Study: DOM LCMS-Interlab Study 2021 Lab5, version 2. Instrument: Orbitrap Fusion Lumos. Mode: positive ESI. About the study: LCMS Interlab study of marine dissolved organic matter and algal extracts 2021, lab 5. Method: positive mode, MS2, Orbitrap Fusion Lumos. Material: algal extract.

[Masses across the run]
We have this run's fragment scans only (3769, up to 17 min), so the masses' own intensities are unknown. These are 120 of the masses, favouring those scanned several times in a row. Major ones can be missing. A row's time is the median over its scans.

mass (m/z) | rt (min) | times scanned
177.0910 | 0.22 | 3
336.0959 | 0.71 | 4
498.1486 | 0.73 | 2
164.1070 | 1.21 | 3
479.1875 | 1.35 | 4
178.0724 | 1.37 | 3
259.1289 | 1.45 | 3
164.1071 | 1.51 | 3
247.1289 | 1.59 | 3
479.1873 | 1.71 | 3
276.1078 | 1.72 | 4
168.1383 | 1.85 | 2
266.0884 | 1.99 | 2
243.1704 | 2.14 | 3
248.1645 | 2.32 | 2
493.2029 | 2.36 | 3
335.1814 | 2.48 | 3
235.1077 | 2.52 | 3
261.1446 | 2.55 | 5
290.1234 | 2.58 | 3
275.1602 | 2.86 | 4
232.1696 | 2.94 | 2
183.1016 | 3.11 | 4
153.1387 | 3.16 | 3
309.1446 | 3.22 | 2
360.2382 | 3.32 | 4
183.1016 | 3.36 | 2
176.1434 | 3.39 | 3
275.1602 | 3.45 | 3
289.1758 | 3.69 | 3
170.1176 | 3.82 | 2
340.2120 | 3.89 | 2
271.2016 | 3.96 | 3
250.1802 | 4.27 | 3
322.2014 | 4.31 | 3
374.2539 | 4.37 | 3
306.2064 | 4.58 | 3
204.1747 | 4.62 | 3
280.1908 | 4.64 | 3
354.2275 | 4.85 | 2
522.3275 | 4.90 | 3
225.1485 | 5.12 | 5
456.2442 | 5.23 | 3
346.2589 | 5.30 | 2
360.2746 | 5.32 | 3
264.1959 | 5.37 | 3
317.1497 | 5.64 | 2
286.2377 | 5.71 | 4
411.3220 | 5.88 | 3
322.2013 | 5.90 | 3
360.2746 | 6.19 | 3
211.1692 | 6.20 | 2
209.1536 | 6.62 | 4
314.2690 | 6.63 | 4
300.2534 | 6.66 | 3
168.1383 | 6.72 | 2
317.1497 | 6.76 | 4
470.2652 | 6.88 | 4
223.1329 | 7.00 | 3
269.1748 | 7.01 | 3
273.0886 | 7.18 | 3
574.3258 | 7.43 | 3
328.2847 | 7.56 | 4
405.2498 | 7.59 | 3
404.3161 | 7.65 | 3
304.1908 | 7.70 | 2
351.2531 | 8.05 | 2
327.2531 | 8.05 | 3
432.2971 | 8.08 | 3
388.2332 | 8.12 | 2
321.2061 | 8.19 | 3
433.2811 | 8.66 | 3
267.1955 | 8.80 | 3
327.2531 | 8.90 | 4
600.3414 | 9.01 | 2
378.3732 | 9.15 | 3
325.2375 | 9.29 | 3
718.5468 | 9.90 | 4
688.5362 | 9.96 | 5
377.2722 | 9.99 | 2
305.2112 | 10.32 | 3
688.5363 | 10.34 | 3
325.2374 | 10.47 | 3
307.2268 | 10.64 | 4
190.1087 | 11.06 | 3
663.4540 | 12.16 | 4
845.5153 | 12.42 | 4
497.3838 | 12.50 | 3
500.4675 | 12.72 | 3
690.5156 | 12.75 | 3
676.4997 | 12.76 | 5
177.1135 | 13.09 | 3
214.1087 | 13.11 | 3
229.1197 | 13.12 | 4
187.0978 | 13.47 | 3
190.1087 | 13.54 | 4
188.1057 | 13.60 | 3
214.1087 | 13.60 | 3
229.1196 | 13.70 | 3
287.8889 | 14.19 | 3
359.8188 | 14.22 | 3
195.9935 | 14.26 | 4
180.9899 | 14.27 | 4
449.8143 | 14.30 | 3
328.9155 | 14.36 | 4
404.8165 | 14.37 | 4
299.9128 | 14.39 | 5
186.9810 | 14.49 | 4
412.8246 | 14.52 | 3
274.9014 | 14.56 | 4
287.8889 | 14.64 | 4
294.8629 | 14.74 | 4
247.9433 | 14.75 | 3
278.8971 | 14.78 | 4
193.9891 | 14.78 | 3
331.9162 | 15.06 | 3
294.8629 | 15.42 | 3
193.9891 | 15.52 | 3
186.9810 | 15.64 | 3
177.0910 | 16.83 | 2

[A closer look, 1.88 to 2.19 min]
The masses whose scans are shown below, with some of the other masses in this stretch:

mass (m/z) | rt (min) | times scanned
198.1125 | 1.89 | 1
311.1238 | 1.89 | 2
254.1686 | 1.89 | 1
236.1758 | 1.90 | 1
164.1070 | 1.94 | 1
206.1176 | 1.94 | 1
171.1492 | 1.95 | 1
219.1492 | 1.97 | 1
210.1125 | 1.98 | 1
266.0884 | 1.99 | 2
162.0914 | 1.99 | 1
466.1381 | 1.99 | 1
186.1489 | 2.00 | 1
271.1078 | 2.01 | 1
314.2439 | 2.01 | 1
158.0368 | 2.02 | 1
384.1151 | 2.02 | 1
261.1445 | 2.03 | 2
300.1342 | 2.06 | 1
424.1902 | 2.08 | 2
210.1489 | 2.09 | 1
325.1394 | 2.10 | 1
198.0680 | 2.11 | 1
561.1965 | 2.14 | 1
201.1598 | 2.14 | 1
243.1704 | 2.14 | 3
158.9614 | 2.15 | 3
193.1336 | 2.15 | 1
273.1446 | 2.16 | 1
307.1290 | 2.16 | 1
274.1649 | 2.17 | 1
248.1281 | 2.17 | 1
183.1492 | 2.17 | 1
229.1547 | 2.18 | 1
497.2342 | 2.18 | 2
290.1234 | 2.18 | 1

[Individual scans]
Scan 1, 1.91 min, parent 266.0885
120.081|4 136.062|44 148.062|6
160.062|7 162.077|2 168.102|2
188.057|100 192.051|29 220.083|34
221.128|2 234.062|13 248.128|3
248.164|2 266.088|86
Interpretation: C10H12N5O4+; most likely C10H11N5O4 as [M+H]+. No structure assigned. (p = 0.97). Class: Carboxylic acids and derivatives.
Fragment ions: m/z 266.088 C10H12N5O4+ precursor; m/z 234.062 C9H8N5O3+ (CH4O lost); m/z 220.083 C9H10N5O2+ (CH2O2 lost); m/z 192.051 C7H6N5O2+ (C3H6O2 lost); m/z 188.057 C8H6N5O+ (C2H6O3 lost); m/z 160.062 C7H6N5+; m/z 148.062 C6H6N5+; m/z 136.062 C5H6N5+
Possible structures for C10H11N5O4 [M+H]+ (probability): COC(=O)CC(Nc1ncnc2nc[nH]c12)C(=O)O (in silico): 0.10; 2-(7H-purin-6-ylamino)pentanedioic acid, O=C(O)CCC(Nc1ncnc2nc[nH]c12)C(=O)O: 0.04; something else: 0.86

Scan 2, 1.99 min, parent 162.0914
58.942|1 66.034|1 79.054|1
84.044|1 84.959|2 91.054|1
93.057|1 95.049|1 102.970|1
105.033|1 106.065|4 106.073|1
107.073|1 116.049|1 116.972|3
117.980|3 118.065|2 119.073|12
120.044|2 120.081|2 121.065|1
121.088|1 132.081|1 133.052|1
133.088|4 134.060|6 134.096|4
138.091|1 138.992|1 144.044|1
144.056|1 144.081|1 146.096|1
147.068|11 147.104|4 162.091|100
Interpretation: Ion formula C10H12NO+; adduct and structure open. (p = 0.99).
Fragment ions: m/z 162.091 C10H12NO+ precursor; m/z 147.068 C9H9NO+•; m/z 144.081 C10H10N+ (H2O lost); m/z 134.096 C9H12N+ (CO lost); m/z 134.060 C8H8NO+ (C2H4 lost); m/z 132.081 C9H10N+ (CH2O lost); m/z 121.065 C8H9O+ (C2H3N lost); m/z 120.081 C8H10N+ (C2H2O lost); m/z 120.044 C7H6NO+ (C3H6 lost); m/z 119.073 C8H9N+•; m/z 118.065 C8H8N+ (C2H4O lost); m/z 116.049 C8H6N+ (C2H6O lost); m/z 106.065 C7H8N+ (C3H4O lost); m/z 105.033 C7H5O+ (C3H7N lost); m/z 95.049 C6H7O+ (C4H5N lost); m/z 91.054 C7H7+ (C3H5NO lost); m/z 84.044 C4H6NO+ (C6H6 lost); m/z 79.054 C6H7+ (C4H5NO lost); m/z 66.034 C4H4N+ (C6H8O lost)

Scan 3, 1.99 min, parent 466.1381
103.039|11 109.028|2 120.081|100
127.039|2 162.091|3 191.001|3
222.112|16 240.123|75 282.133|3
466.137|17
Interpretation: Best ion formula, uncertain: C18H28NO11S+. (p = 0.65).
Fragment ions: m/z 466.137 C18H28NO11S+ precursor; m/z 240.123 C12H18NO4+; m/z 222.112 C12H16NO3+; m/z 120.081 C8H10N+; m/z 103.039 C4H7O3+

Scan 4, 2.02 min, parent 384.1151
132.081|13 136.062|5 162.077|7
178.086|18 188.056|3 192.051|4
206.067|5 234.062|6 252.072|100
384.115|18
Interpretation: [M+H]+ of C14H17N5O8. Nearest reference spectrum S-N6-succinyladenosine, O=C(O)CC(Nc1ncnc2c1ncn2C1OC(CO)C(O)C1O)C(=O)O; the fit is partial, so an isomer is as likely.
Fragment ions: m/z 384.115 C14H18N5O8+ precursor; m/z 252.072 C9H10N5O4+; m/z 234.062 C9H8N5O3+; m/z 206.067 C8H8N5O2+; m/z 192.051 C7H6N5O2+; m/z 188.056 C8H6N5O+; m/z 162.077 C7H8N5+; m/z 136.062 C5H6N5+

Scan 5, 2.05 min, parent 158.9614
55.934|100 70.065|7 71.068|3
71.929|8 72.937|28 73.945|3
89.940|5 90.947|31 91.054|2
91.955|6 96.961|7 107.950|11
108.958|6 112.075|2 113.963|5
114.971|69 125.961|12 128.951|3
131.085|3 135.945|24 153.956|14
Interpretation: Reads as salt cluster ion. (p = 0.80)

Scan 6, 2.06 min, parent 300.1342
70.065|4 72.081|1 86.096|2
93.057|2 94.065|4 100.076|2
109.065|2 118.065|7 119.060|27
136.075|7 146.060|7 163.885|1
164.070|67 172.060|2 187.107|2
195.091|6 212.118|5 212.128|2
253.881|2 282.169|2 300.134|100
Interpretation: Ion formula C16H18N3O3+; adduct and structure open. (p = 0.97).
Fragment ions: m/z 300.134 C16H18N3O3+ precursor; m/z 212.118 C13H14N3+ (C3H4O3 lost); m/z 195.091 C13H11N2+; m/z 164.070 C9H10NO2+; m/z 146.060 C9H8NO+; m/z 136.075 C8H10NO+; m/z 119.060 C7H7N2+; m/z 118.065 C8H8N+; m/z 94.065 C6H8N+; m/z 70.065 C4H8N+

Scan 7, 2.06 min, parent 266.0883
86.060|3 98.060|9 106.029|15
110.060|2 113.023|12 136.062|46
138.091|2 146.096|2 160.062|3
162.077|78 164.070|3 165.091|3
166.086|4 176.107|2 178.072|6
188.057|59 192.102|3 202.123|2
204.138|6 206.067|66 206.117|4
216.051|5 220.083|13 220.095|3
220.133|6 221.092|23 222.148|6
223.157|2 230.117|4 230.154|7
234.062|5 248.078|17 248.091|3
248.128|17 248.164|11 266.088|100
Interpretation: C10H12N5O4+; most likely C10H11N5O4 as [M+H]+. No structure assigned. (p = 0.87).
Fragment ions: m/z 266.088 C10H12N5O4+ precursor; m/z 248.078 C10H10N5O3+ (H2O lost); m/z 234.062 C9H8N5O3+ (CH4O lost); m/z 220.083 C9H10N5O2+ (CH2O2 lost); m/z 216.051 C9H6N5O2+; m/z 206.067 C8H8N5O2+ (C2H4O2 lost); m/z 188.057 C8H6N5O+ (C2H6O3 lost); m/z 178.072 C7H8N5O+ (C3H4O3 lost); m/z 162.077 C7H8N5+; m/z 136.062 C5H6N5+; m/z 113.023 C5H5O3+; m/z 106.029 C6H4NO+; m/z 98.060 C5H8NO+

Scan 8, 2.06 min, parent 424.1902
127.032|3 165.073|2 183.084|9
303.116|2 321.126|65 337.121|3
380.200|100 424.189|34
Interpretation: Ion formula C20H30N3O5S+; adduct and structure open. (p = 0.98). Class: Lactams.
Fragment ions: m/z 424.189 C20H30N3O5S+ precursor; m/z 380.200 C19H30N3O3S+ (CO2 lost); m/z 321.126 C16H21N2O3S+; m/z 183.084 C10H15OS+

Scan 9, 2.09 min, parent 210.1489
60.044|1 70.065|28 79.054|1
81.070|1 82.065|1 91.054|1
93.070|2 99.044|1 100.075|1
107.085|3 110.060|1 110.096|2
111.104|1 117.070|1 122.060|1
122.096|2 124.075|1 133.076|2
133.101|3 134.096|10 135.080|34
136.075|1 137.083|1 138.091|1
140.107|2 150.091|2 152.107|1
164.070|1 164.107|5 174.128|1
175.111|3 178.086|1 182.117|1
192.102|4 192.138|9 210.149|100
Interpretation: Ion formula C12H20NO2+; adduct and structure open. (p = 0.99).
Fragment ions: m/z 210.149 C12H20NO2+ precursor; m/z 192.138 C12H18NO+ (H2O lost); m/z 175.111 C12H15O+ (H2O + NH3 lost); m/z 164.107 C10H14NO+ (C2H6O lost); m/z 150.091 C9H12NO+ (C3H8O lost); m/z 140.107 C8H14NO+ (C4H6O lost); m/z 136.075 C8H10NO+ (C4H10O lost); m/z 135.080 C9H11O+ (C3H9NO lost); m/z 134.096 C9H12N+ (C3H8O2 lost); m/z 133.101 C10H13+ (C2H7NO2 lost); m/z 122.096 C8H12N+ (C4H8O2 lost); m/z 117.070 C9H9+; m/z 110.096 C7H12N+; m/z 107.085 C8H11+; m/z 93.070 C7H9+; m/z 70.065 C4H8N+

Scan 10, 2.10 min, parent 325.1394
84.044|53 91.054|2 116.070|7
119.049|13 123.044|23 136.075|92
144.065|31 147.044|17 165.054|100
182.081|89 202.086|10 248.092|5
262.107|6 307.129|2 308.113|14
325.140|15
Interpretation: Level 3: related to the [M+H]+ ion of Glutamyltyrosine, NC(CCC(O)=NC(Cc1ccc(O)cc1)C(=O)O)C(=O)O, with +CH2 (+14.0157 Da). So [M+H]+ of C15H20N2O6. Reads as one more CH2 (methylated form or homolog). Treat the relationship as a lead only.
Fragment ions: m/z 325.140 C15H21N2O6+ precursor; m/z 308.113 C15H18NO6+ (NH3 lost); m/z 262.107 C14H16NO4+ (CH5NO2 lost); m/z 248.092 C13H14NO4+ (C2H7NO2 lost); m/z 202.086 C12H12NO2+; m/z 182.081 C9H12NO3+; m/z 165.054 C9H9O3+; m/z 147.044 C9H7O2+; m/z 144.065 C6H10NO3+; m/z 136.075 C8H10NO+; m/z 123.044 C7H7O2+; m/z 119.049 C8H7O+; m/z 91.054 C7H7+; m/z 84.044 C4H6NO+

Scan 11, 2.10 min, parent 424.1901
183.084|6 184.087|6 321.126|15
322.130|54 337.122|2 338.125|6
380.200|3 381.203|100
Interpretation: Ion formula C20H30N3O5S+; adduct and structure open. A better scan would help confirm this. Some main peaks are unassigned, so the spectrum may be mixed.

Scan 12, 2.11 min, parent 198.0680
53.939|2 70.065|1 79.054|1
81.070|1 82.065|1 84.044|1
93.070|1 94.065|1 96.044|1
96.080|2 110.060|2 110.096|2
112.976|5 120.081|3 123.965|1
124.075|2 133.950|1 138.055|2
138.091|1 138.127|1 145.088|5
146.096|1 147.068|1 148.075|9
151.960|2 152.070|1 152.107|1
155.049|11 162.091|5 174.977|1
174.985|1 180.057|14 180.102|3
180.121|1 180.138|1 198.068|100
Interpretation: Ion formula C10H13ClNO+; adduct and structure open. (p = 0.96).
Fragment ions: m/z 198.068 C10H13ClNO+ precursor; m/z 180.057 C10H11ClN+ (H2O lost); m/z 162.091 C10H12NO+ (HCl lost); m/z 155.049 C8H10ClN+•; m/z 148.075 C9H10NO+ (CH3Cl lost); m/z 146.096 C10H12N+ (HClO lost); m/z 145.088 C10H11N+•; m/z 138.091 C8H12NO+ (C2HCl lost); m/z 124.075 C7H10NO+ (C3H3Cl lost); m/z 120.081 C8H10N+ (C2H3ClO lost); m/z 110.096 C7H12N+ (C3HClO lost); m/z 110.060 C6H8NO+ (C4H5Cl lost); m/z 96.080 C6H10N+; m/z 96.044 C5H6NO+; m/z 94.065 C6H8N+; m/z 93.070 C7H9+; m/z 84.044 C4H6NO+; m/z 82.065 C5H8N+; m/z 81.070 C6H9+; m/z 79.054 C6H7+; m/z 70.065 C4H8N+

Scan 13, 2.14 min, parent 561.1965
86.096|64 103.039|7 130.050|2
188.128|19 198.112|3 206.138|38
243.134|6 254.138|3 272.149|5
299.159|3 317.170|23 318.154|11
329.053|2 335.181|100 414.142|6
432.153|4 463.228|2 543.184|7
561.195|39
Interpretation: Best ion formula, uncertain: C20H37N2O14S+. (p = 0.65).
Fragment ions: m/z 561.195 C20H37N2O14S+ precursor; m/z 543.184 C20H35N2O13S+ (H2O lost); m/z 414.142 C15H28NO10S+; m/z 335.181 C14H27N2O7+; m/z 318.154 C14H24NO7+; m/z 317.170 C14H25N2O6+; m/z 272.149 C13H22NO5+; m/z 243.134 C11H19N2O4+; m/z 206.138 C9H20NO4+; m/z 188.128 C9H18NO3+; m/z 103.039 C4H7O3+; m/z 86.096 C5H12N+

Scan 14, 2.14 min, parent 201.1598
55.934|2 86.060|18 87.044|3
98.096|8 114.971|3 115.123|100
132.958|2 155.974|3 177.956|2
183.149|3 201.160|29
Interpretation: Ion formula C10H21N2O2+; adduct and structure open. (p = 1.00).
Fragment ions: m/z 201.160 C10H21N2O2+ precursor; m/z 115.123 C6H15N2+ (C4H6O2 lost); m/z 98.096 C6H12N+; m/z 86.060 C4H8NO+

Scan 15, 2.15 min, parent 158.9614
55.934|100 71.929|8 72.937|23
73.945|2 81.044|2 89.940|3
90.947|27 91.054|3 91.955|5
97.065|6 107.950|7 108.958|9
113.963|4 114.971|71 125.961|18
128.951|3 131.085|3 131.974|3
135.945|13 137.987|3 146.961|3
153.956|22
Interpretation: Reads as salt cluster ion. (p = 0.80)

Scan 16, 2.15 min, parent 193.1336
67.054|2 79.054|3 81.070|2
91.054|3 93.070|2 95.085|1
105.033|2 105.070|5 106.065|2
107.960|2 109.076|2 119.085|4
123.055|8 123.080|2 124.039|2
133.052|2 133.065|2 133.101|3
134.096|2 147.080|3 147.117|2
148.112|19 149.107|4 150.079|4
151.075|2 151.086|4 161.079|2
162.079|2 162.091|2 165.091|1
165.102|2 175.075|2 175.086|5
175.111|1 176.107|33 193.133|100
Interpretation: Ion formula C11H17N2O+; adduct and structure open. (p = 1.00).
Fragment ions: m/z 193.133 C11H17N2O+ precursor; m/z 176.107 C11H14NO+ (NH3 lost); m/z 165.102 C9H13N2O+ (C2H4 lost); m/z 162.091 C10H12NO+ (CH5N lost); m/z 151.086 C8H11N2O+ (C3H6 lost); m/z 150.079 C8H10N2O+•; m/z 149.107 C9H13N2+ (C2H4O lost); m/z 148.112 C10H14N+ (CH3NO lost); m/z 147.080 C10H11O+ (CH6N2 lost); m/z 134.096 C9H12N+ (C2H5NO lost); m/z 133.101 C10H13+ (CH4N2O lost); m/z 133.065 C9H9O+ (C2H8N2 lost); m/z 123.080 C8H11O+ (C3H6N2 lost); m/z 123.055 C6H7N2O+ (C5H10 lost); m/z 119.085 C9H11+ (C2H6N2O lost); m/z 109.076 C6H9N2+ (C5H8O lost); m/z 106.065 C7H8N+ (C4H9NO lost); m/z 105.070 C8H9+ (C3H8N2O lost); m/z 105.033 C7H5O+ (C4H12N2 lost); m/z 95.085 C7H11+ (C4H6N2O lost); m/z 93.070 C7H9+; m/z 91.054 C7H7+; m/z 81.070 C6H9+; m/z 79.054 C6H7+; m/z 67.054 C5H7+

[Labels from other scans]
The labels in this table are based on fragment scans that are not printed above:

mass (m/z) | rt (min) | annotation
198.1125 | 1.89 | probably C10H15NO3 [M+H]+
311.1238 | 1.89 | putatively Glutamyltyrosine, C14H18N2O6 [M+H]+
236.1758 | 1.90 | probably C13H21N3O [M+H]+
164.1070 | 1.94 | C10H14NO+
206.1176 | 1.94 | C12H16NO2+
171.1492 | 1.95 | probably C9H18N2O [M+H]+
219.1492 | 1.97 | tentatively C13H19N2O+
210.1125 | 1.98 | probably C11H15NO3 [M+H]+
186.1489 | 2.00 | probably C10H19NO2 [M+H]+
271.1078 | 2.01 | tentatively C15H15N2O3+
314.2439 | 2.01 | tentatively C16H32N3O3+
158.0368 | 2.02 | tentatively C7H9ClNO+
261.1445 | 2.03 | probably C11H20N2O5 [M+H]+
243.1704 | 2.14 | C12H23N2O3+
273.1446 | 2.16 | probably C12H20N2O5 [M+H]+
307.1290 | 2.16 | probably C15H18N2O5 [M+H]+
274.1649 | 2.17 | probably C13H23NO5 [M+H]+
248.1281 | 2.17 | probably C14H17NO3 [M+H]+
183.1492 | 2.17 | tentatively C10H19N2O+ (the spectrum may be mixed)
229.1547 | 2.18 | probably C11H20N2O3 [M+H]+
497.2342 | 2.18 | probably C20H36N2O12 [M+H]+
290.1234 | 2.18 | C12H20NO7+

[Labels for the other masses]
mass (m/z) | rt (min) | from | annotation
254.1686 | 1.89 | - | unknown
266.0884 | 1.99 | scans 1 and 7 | probably C10H11N5O4 [M+H]+
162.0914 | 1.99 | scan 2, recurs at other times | C10H12NO+ (perhaps background, or a peak's tail)
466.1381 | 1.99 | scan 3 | tentatively C18H28NO11S+
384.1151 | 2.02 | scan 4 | tentatively S-N6-succinyladenosine or an isomer, C14H17N5O8 [M+H]+
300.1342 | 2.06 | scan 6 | C16H18N3O3+
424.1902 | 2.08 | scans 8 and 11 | C20H30N3O5S+
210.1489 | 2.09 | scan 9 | C12H20NO2+
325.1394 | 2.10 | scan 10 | probably C15H20N2O6 [M+H]+
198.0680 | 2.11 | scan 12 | C10H13ClNO+
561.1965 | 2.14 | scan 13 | tentatively C20H37N2O14S+
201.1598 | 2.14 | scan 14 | C10H21N2O2+
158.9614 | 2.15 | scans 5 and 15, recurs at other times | probably a salt cluster ion (perhaps background, or a peak's tail)
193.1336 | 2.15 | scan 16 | C11H17N2O+